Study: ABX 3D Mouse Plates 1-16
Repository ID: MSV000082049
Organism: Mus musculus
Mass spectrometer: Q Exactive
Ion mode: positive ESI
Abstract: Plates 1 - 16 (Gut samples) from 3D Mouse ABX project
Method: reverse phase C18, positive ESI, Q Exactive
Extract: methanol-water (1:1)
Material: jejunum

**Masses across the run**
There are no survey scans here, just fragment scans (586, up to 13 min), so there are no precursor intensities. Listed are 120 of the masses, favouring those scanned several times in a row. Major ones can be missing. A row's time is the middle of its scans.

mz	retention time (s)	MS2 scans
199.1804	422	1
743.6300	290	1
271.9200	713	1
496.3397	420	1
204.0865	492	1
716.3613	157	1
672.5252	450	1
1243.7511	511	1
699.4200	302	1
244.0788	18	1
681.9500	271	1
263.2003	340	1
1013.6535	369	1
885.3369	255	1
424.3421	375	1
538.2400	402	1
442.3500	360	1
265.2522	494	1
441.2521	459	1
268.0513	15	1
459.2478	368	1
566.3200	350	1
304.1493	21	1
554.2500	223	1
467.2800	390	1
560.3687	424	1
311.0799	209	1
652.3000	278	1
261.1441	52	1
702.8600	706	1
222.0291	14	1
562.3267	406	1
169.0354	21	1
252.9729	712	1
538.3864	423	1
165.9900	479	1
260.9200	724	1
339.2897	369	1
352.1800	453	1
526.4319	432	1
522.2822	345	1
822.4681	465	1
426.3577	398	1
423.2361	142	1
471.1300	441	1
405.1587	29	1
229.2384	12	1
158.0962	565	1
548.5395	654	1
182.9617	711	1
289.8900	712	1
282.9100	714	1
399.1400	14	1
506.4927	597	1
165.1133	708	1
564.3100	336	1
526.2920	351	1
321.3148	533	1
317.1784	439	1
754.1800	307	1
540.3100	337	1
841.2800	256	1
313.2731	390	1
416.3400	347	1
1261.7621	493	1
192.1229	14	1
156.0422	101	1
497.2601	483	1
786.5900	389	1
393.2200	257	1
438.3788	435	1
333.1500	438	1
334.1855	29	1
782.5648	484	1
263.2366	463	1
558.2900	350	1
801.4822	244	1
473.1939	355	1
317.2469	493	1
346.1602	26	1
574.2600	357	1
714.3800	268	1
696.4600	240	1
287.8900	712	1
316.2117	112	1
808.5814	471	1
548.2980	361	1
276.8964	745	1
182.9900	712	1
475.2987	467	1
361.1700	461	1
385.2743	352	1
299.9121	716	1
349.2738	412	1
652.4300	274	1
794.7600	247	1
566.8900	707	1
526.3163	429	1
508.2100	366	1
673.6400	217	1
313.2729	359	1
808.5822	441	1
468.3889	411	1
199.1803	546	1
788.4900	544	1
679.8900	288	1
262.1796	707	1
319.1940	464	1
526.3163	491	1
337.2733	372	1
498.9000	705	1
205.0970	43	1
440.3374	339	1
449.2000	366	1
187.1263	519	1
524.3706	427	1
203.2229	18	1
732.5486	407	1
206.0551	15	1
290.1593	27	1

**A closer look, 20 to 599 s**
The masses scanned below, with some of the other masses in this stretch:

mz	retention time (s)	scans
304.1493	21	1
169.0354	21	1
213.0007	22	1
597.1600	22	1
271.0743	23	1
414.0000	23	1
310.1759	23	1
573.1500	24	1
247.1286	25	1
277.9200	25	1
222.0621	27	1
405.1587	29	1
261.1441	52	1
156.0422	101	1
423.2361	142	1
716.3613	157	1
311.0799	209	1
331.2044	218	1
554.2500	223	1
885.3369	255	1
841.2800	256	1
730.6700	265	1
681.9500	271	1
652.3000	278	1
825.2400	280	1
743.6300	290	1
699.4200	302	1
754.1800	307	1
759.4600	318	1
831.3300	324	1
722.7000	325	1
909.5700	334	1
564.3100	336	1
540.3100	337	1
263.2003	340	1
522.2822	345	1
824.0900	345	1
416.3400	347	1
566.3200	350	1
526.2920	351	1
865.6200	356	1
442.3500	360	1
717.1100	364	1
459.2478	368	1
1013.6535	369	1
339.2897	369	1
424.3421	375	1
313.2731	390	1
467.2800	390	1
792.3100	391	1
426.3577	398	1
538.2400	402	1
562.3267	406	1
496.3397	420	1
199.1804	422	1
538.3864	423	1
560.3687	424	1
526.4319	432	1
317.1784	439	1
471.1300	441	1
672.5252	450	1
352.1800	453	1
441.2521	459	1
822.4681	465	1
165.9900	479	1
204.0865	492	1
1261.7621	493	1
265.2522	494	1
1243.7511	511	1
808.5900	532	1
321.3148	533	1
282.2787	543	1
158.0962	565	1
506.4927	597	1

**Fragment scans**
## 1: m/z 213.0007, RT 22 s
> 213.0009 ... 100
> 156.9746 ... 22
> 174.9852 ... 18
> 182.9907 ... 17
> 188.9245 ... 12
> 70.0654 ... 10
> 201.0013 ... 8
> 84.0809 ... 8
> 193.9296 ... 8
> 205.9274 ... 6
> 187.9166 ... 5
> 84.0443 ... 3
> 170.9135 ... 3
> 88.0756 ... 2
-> Neutral losses: CH2O to 182.9907.

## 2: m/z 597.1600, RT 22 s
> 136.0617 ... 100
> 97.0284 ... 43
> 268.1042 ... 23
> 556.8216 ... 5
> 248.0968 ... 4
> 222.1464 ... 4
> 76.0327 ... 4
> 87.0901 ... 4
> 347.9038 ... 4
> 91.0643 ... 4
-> By mass alone: 136.0617 C5H6N5+, 97.0284 C5H5O2+. Commonly read as 136.0617 (protonated adenine), though other structures fit.

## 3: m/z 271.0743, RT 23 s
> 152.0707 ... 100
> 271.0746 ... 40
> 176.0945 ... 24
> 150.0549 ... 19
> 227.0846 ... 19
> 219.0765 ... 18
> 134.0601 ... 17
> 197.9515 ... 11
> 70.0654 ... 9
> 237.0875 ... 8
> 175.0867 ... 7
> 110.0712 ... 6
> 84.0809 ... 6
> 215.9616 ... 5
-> Tentatively Cc1ncc(CO)c(C2NC(C(=O)O)CS2)c1O (C11H14N2O4S, [M+H]+). (p = 0.53).
Peak formulas, by exact mass: 271.0746: precursor; 237.0875: C11H13N2O4+ loss of H2S; 227.0846: C10H15N2O2S+ loss of CO2; 219.0765: C11H11N2O3+; 176.0945: C10H12N2O+•; 175.0867: C10H11N2O+ loss of CH4O3S; 152.0707: C8H10NO2+ loss of C3H5NO2S; 150.0549: C8H8NO2+ loss of C3H7NO2S; 134.0601: C8H8NO+ loss of C3H7NO3S; 84.0809: C5H10N+ loss of C6H5NO4S; 70.0654: C4H8N+
Candidates for C11H14N2O4S [M+H]+, with the chance of each: Cc1ncc(CO)c(C2NC(C(=O)O)CS2)c1O, p=0.53; Cc1ncc(CO)c(C=NC(CS)C(=O)O)c1O (in silico), p=0.07; not listed, p=0.40

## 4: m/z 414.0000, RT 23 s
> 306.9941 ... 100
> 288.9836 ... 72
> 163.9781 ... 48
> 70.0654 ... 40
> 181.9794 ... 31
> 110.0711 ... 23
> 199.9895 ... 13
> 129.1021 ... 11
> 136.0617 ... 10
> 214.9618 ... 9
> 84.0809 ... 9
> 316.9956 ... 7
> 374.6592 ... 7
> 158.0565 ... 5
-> Formula candidates: C12H10N5O8P2+, score 0.16. By mass alone: 136.0617 C5H6N5+, 129.1021 C6H13N2O+, 110.0711 C5H8N3+, 84.0809 C5H10N+, 70.0654 C4H8N+. Commonly read as 110.0711 (histidine immonium), 70.0654 (proline immonium), though other structures fit.

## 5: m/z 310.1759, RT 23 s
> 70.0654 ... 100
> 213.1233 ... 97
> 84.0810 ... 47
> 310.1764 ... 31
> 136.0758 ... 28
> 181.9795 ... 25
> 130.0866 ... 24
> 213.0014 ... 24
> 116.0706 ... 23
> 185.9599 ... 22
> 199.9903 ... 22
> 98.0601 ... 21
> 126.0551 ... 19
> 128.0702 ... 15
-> [M+H]+ of C15H23N3O4; a weak lead is Pro-Pro-Pro, O=C(O)C1CCCN1C(=O)C1CCCN1C(=O)C1CCCN1 or something close to it. This scan alone may not settle the call. (p = 0.66).
Peak formulas, by exact mass: 310.1764: precursor; 213.1233: C10H17N2O3+ loss of C5H7NO; 136.0758: C8H10NO+ loss of C7H14N2O3; 130.0866: C6H12NO2+ loss of C9H12N2O2; 128.0702: C6H10NO2+ loss of C9H14N2O2; 126.0551: C6H8NO2+ loss of C9H16N2O2; 116.0706: C5H10NO2+ loss of C10H14N2O2; 98.0601: C5H8NO+; 84.0810: C5H10N+; 70.0654: C4H8N+

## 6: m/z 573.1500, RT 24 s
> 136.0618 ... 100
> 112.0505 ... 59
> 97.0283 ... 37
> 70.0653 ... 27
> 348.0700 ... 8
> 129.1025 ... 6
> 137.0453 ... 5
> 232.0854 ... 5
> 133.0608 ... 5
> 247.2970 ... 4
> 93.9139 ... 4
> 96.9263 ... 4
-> By mass alone: 136.0618 C5H6N5+, 129.1025 C6H13N2O+, 112.0505 C4H6N3O+, 97.0283 C5H5O2+, 70.0653 C4H8N+. Commonly read as 136.0618 (protonated adenine), 70.0653 (proline immonium), though other structures fit.

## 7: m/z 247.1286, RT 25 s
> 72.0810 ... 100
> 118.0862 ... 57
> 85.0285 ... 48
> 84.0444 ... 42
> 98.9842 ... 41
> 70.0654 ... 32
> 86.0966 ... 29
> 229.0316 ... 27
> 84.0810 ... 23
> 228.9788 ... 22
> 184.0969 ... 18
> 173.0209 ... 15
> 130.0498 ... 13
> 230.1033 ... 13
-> Likely formula C10H18N2O5 ([M+H]+, ion C10H19N2O5+). (p = 0.92). Likely class: Carboxylic acids and derivatives. This scan alone may not settle the call.
Peak formulas, by exact mass: 184.0969: C9H14NO3+ loss of CH5NO2; 130.0498: C5H8NO3+ loss of C5H11NO2; 118.0862: C5H12NO2+ loss of C5H7NO3; 86.0966: C5H12N+ loss of C5H7NO5; 85.0285: C4H5O2+ loss of C6H14N2O3; 84.0810: C5H10N+ loss of C5H9NO5; 84.0444: C4H6NO+ loss of C6H13NO4; 72.0810: C4H10N+ loss of C6H9NO5; 70.0654: C4H8N+ loss of C6H11NO5

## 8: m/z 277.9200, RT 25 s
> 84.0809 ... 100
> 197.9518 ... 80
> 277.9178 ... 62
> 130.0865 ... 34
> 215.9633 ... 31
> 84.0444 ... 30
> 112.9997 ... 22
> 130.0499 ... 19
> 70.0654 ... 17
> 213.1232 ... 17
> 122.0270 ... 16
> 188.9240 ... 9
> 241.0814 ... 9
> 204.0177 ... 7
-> Reads as inorganic or metal-containing ion. This scan alone may not settle the call. (p = 0.78)

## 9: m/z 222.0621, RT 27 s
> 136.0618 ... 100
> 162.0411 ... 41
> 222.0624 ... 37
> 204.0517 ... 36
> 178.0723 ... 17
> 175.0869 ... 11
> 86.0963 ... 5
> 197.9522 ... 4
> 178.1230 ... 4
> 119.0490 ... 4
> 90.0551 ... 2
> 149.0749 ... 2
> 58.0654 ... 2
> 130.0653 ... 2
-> Likely formula C8H7N5O3 ([M+H]+, ion C8H8N5O3+). (p = 0.99). Likely class: Imidazopyrimidines.
Peak formulas, by exact mass: 222.0624: precursor; 204.0517: C8H6N5O2+ loss of H2O; 178.0723: C7H8N5O+ loss of CO2; 162.0411: C6H4N5O+ loss of C2H4O2; 136.0618: C5H6N5+ loss of C3H2O3
Candidates for C8H7N5O3 [M+H]+, with the chance of each: O=C(O)CC(=O)Nc1ncnc2nc[nH]c12 (in silico), p=0.21; not listed, p=0.79

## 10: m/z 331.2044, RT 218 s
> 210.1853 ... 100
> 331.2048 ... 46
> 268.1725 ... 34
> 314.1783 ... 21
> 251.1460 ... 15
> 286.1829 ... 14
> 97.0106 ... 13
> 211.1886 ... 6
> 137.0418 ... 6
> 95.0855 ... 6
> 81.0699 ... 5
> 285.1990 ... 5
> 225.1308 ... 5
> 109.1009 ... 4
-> The ion is C16H31N2O3S+. (p = 0.96).
Peak formulas, by exact mass: 331.2048: precursor; 314.1783: C16H28NO3S+ loss of NH3; 286.1829: C15H28NO2S+ loss of CH3NO; 285.1990: C15H29N2OS+ loss of CH2O2; 268.1725: C15H26NOS+ loss of CH5NO2; 251.1460: C15H23OS+; 225.1308: C13H21OS+ loss of C3H10N2O2; 210.1853: C13H24NO+ loss of C3H7NO2S; 137.0418: C8H9S+; 97.0106: C5H5S+; 95.0855: C7H11+; 81.0699: C6H9+

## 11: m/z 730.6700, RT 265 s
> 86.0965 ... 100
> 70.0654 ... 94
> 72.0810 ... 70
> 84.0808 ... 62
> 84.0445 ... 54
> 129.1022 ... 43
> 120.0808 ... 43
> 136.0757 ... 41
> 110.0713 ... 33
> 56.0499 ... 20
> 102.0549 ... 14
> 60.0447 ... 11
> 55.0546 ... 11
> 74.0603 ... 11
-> By mass alone: 136.0757 C8H10NO+, 129.1022 C6H13N2O+, 120.0808 C8H10N+, 110.0713 C5H8N3+, 102.0549 C4H8NO2+, 86.0965 C5H12N+, 84.0808 C5H10N+, 84.0445 C4H6NO+, 74.0603 C3H8NO+, 72.0810 C4H10N+, 70.0654 C4H8N+, 60.0447 C2H6NO+, 56.0499 C3H6N+, 55.0546 C4H7+. Commonly read as 136.0757 (tyrosine immonium), 120.0808 (phenylalanine immonium), 110.0713 (histidine immonium), though other structures fit.

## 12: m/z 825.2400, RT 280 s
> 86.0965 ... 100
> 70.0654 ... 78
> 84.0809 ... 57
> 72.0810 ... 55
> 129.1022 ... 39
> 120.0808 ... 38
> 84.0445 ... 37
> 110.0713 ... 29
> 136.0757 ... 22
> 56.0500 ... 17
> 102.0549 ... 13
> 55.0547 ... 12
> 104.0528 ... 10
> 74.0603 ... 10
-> By mass alone: 136.0757 C8H10NO+, 129.1022 C6H13N2O+, 120.0808 C8H10N+, 110.0713 C5H8N3+, 102.0549 C4H8NO2+, 86.0965 C5H12N+, 84.0809 C5H10N+, 84.0445 C4H6NO+, 74.0603 C3H8NO+, 72.0810 C4H10N+, 70.0654 C4H8N+, 56.0500 C3H6N+, 55.0547 C4H7+. Commonly read as 136.0757 (tyrosine immonium), 120.0808 (phenylalanine immonium), 110.0713 (histidine immonium), though other structures fit.

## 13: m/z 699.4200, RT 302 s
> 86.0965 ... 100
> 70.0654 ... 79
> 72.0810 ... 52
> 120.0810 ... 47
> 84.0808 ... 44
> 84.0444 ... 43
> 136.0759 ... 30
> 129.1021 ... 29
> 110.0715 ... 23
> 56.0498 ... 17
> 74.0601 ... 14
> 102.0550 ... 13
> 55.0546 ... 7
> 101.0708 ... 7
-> Formula candidates: C39H59N2O9+, score 0.11. By mass alone: 136.0759 C8H10NO+, 129.1021 C6H13N2O+, 120.0810 C8H10N+, 110.0715 C5H8N3+, 102.0550 C4H8NO2+, 101.0708 C4H9N2O+, 86.0965 C5H12N+, 84.0808 C5H10N+, 84.0444 C4H6NO+, 74.0601 C3H8NO+, 72.0810 C4H10N+, 70.0654 C4H8N+, 56.0498 C3H6N+, 55.0546 C4H7+. Commonly read as 136.0759 (tyrosine immonium), 120.0810 (phenylalanine immonium), 110.0715 (histidine immonium), though other structures fit.

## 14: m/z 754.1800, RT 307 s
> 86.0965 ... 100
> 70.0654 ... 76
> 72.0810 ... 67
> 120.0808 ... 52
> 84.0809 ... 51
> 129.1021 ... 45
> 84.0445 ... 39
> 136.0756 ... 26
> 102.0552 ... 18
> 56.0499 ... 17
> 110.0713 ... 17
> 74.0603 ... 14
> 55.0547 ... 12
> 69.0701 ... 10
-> Ion C24H40N3O22S+; neutral C24H39N3O22S, RDBE 7; structure open.
Peak formulas, by exact mass: 136.0756: C8H10NO+; 129.1021: C6H13N2O+; 120.0808: C8H10N+; 110.0713: C5H8N3+; 102.0552: C4H8NO2+; 86.0965: C5H12N+; 84.0809: C5H10N+; 84.0445: C4H6NO+; 74.0603: C3H8NO+; 72.0810: C4H10N+; 70.0654: C4H8N+; 69.0701: C5H9+; 56.0499: C3H6N+; 55.0547: C4H7+

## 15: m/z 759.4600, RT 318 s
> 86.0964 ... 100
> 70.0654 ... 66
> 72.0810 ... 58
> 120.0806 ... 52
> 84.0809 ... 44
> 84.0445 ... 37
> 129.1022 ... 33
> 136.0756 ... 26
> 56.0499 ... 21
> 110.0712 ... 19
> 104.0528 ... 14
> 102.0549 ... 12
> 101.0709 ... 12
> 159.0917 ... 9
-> By mass alone: 159.0917 C10H11N2+, 136.0756 C8H10NO+, 129.1022 C6H13N2O+, 120.0806 C8H10N+, 110.0712 C5H8N3+, 102.0549 C4H8NO2+, 101.0709 C4H9N2O+, 86.0964 C5H12N+, 84.0809 C5H10N+, 84.0445 C4H6NO+, 72.0810 C4H10N+, 70.0654 C4H8N+, 56.0499 C3H6N+. Commonly read as 136.0756 (tyrosine immonium), 120.0806 (phenylalanine immonium), 110.0712 (histidine immonium), though other structures fit.

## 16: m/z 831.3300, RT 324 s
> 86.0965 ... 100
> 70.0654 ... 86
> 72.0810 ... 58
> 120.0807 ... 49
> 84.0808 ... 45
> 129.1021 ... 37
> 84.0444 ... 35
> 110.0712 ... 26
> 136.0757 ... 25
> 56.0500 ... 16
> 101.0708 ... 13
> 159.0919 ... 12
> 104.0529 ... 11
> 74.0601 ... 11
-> By mass alone: 159.0919 C10H11N2+, 136.0757 C8H10NO+, 129.1021 C6H13N2O+, 120.0807 C8H10N+, 110.0712 C5H8N3+, 101.0708 C4H9N2O+, 86.0965 C5H12N+, 84.0808 C5H10N+, 84.0444 C4H6NO+, 74.0601 C3H8NO+, 72.0810 C4H10N+, 70.0654 C4H8N+, 56.0500 C3H6N+. Commonly read as 136.0757 (tyrosine immonium), 120.0807 (phenylalanine immonium), 110.0712 (histidine immonium), though other structures fit.

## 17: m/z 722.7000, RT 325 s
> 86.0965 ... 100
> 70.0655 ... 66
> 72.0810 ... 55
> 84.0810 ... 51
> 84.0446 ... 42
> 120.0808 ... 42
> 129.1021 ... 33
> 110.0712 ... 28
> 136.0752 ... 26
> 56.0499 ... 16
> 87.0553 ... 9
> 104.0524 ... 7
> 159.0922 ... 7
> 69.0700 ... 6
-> Formula candidates: C46H92NO4+, score 0.59. By mass alone: 120.0808 C8H10N+, 86.0965 C5H12N+, 84.0810 C5H10N+, 84.0446 C4H6NO+, 72.0810 C4H10N+, 70.0655 C4H8N+, 69.0700 C5H9+, 56.0499 C3H6N+. Commonly read as 120.0808 (phenylalanine immonium), 86.0965 (leucine or isoleucine immonium), 84.0810 (lysine or pipecolate immonium), though other structures fit.

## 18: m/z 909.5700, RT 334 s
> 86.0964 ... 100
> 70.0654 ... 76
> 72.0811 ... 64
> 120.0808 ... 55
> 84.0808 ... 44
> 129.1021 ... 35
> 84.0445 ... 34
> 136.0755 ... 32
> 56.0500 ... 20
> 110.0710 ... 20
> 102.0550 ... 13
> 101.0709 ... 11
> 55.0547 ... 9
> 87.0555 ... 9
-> By mass alone: 136.0755 C8H10NO+, 129.1021 C6H13N2O+, 120.0808 C8H10N+, 110.0710 C5H8N3+, 102.0550 C4H8NO2+, 101.0709 C4H9N2O+, 87.0555 C3H7N2O+, 86.0964 C5H12N+, 84.0808 C5H10N+, 84.0445 C4H6NO+, 72.0811 C4H10N+, 70.0654 C4H8N+, 56.0500 C3H6N+, 55.0547 C4H7+. Commonly read as 136.0755 (tyrosine immonium), 120.0808 (phenylalanine immonium), 110.0710 (histidine immonium), though other structures fit.

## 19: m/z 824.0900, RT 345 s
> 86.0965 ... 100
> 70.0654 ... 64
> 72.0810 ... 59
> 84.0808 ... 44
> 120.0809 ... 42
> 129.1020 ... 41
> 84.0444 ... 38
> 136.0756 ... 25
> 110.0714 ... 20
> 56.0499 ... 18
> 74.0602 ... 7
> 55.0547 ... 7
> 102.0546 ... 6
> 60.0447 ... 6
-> By mass alone: 136.0756 C8H10NO+, 129.1020 C6H13N2O+, 120.0809 C8H10N+, 110.0714 C5H8N3+, 102.0546 C4H8NO2+, 86.0965 C5H12N+, 84.0808 C5H10N+, 84.0444 C4H6NO+, 74.0602 C3H8NO+, 72.0810 C4H10N+, 70.0654 C4H8N+, 60.0447 C2H6NO+, 56.0499 C3H6N+, 55.0547 C4H7+. Commonly read as 136.0756 (tyrosine immonium), 120.0809 (phenylalanine immonium), 110.0714 (histidine immonium), though other structures fit.

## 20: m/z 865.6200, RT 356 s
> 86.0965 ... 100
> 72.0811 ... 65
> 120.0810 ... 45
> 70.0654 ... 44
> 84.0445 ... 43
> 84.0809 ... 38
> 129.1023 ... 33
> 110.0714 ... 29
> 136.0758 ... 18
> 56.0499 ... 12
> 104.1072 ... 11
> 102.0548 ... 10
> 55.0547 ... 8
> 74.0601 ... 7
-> By mass alone: 136.0758 C8H10NO+, 129.1023 C6H13N2O+, 120.0810 C8H10N+, 110.0714 C5H8N3+, 104.1072 C5H14NO+, 102.0548 C4H8NO2+, 86.0965 C5H12N+, 84.0809 C5H10N+, 84.0445 C4H6NO+, 74.0601 C3H8NO+, 72.0811 C4H10N+, 70.0654 C4H8N+, 56.0499 C3H6N+, 55.0547 C4H7+. Commonly read as 136.0758 (tyrosine immonium), 120.0810 (phenylalanine immonium), 110.0714 (histidine immonium), though other structures fit.

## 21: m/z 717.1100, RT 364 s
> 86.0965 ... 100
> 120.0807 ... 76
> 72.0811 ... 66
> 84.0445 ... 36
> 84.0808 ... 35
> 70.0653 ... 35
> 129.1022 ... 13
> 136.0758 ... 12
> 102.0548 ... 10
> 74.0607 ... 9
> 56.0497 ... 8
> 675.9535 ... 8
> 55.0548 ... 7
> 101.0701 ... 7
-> By mass alone: 136.0758 C8H10NO+, 129.1022 C6H13N2O+, 120.0807 C8H10N+, 102.0548 C4H8NO2+, 86.0965 C5H12N+, 84.0808 C5H10N+, 84.0445 C4H6NO+, 74.0607 C3H8NO+, 72.0811 C4H10N+, 70.0653 C4H8N+, 56.0497 C3H6N+, 55.0548 C4H7+. Commonly read as 120.0807 (phenylalanine immonium), 86.0965 (leucine or isoleucine immonium), 84.0808 (lysine or pipecolate immonium), though other structures fit.

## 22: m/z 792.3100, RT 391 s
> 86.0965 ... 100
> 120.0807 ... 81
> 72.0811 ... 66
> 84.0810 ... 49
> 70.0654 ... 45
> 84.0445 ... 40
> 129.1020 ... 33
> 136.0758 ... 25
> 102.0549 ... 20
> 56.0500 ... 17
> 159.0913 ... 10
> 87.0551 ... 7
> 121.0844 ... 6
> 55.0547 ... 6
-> By mass alone: 159.0913 C10H11N2+, 136.0758 C8H10NO+, 129.1020 C6H13N2O+, 120.0807 C8H10N+, 102.0549 C4H8NO2+, 87.0551 C3H7N2O+, 86.0965 C5H12N+, 84.0810 C5H10N+, 84.0445 C4H6NO+, 72.0811 C4H10N+, 70.0654 C4H8N+, 56.0500 C3H6N+, 55.0547 C4H7+. Commonly read as 136.0758 (tyrosine immonium), 120.0807 (phenylalanine immonium), 86.0965 (leucine or isoleucine immonium), though other structures fit.

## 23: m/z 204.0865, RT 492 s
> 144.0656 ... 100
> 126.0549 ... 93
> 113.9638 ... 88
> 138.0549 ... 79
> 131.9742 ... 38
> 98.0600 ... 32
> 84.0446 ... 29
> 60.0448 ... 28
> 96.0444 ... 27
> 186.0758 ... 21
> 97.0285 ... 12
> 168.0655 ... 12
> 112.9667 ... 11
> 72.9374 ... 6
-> The ion is C8H14NO5+. (p = 1.00). Likely class: Organooxygen compounds.
Peak formulas, by exact mass: 186.0758: C8H12NO4+ loss of H2O; 168.0655: C8H10NO3+ loss of 2 H2O; 144.0656: C6H10NO3+ loss of C2H4O2; 138.0549: C7H8NO2+; 126.0549: C6H8NO2+ loss of C2H6O3; 98.0600: C5H8NO+ loss of C3H6O4; 97.0285: C5H5O2+ loss of C3H9NO3; 96.0444: C5H6NO+ loss of C3H8O4; 84.0446: C4H6NO+ loss of C4H8O4; 60.0448: C2H6NO+ loss of C6H8O4

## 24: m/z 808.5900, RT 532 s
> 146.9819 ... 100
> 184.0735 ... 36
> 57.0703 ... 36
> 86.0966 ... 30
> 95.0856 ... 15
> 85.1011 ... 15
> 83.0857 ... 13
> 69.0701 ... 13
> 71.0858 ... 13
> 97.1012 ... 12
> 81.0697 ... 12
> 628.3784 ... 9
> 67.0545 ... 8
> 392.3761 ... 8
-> By mass alone: 97.1012 C7H13+, 95.0856 C7H11+, 86.0966 C5H12N+, 85.1011 C6H13+, 83.0857 C6H11+, 81.0697 C6H9+, 71.0858 C5H11+, 69.0701 C5H9+, 67.0545 C5H7+, 57.0703 C4H9+.

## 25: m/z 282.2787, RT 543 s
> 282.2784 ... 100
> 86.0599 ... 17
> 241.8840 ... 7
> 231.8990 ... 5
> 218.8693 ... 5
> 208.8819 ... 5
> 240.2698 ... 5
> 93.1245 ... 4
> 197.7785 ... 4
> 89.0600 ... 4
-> Ion formula probably C18H36NO+.

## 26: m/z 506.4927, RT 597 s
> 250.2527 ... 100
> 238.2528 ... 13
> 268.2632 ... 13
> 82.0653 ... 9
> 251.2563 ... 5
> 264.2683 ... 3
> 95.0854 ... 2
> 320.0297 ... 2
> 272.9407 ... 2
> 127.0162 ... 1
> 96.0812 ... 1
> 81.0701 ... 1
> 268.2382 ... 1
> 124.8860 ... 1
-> The ion is C33H64NO2+. (p = 1.00). Likely class: Sphingolipids.
Peak formulas, by exact mass: 268.2632: C17H34NO+; 250.2527: C17H32N+; 238.2528: C16H32N+; 82.0653: C5H8N+

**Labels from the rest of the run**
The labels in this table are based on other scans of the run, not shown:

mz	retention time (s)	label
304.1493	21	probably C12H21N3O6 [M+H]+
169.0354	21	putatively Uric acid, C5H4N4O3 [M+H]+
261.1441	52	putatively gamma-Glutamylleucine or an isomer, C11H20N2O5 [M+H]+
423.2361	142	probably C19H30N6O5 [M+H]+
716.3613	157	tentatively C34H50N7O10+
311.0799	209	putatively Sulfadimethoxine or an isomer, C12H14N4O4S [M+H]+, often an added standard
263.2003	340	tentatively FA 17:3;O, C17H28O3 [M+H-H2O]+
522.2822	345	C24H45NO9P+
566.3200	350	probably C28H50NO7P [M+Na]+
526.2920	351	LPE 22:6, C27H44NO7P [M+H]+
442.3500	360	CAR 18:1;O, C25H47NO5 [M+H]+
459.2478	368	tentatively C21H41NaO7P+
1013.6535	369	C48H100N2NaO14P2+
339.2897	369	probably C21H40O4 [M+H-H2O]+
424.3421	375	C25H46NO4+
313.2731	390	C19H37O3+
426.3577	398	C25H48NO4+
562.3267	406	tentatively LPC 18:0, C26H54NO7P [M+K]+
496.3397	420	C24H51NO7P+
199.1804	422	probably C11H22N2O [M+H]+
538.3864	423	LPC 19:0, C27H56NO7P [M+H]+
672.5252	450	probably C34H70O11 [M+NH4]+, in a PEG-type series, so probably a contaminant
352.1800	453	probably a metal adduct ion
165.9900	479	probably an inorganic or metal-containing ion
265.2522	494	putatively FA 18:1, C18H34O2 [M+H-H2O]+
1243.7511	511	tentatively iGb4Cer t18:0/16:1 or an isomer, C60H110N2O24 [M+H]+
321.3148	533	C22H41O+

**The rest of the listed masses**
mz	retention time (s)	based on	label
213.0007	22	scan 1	not assigned
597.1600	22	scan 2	not assigned
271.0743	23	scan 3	tentatively Cc1ncc(CO)c(C2NC(C(=O)O)CS2)c1O, C11H14N2O4S [M+H]+
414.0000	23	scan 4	not assigned
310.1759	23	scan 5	tentatively Pro-Pro-Pro or an isomer, C15H23N3O4 [M+H]+
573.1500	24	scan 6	not assigned
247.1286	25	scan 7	probably C10H18N2O5 [M+H]+
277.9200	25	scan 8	probably an inorganic or metal-containing ion
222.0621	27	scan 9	probably C8H7N5O3 [M+H]+
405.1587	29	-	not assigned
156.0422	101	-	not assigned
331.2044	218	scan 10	C16H31N2O3S+
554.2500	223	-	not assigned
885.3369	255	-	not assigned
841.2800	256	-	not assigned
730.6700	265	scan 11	not assigned
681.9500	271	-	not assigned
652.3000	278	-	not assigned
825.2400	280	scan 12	not assigned
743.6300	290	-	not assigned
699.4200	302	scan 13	not assigned
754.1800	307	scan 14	C24H40N3O22S+
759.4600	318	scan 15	not assigned
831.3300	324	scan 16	not assigned
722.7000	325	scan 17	not assigned
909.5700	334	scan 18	not assigned
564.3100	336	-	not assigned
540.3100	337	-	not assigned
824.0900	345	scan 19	not assigned
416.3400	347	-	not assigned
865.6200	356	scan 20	not assigned
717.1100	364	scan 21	not assigned
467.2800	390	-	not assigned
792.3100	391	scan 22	not assigned
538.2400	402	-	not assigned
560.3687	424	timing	probably [M+Na]+ of the molecule that gives 538.3864 (LPC 19:0)
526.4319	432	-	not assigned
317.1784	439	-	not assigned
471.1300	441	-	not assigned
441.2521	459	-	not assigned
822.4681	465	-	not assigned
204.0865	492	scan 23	C8H14NO5+
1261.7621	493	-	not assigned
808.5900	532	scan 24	not assigned
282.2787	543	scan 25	tentatively C18H36NO+
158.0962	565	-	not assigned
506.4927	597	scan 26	C33H64NO2+

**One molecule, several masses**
- At 423 s, 2 masses probably come from one molecule, LPC 19:0 (C27H56NO7P): 538.3864 [M+H]+ and 560.3687 [M+Na]+.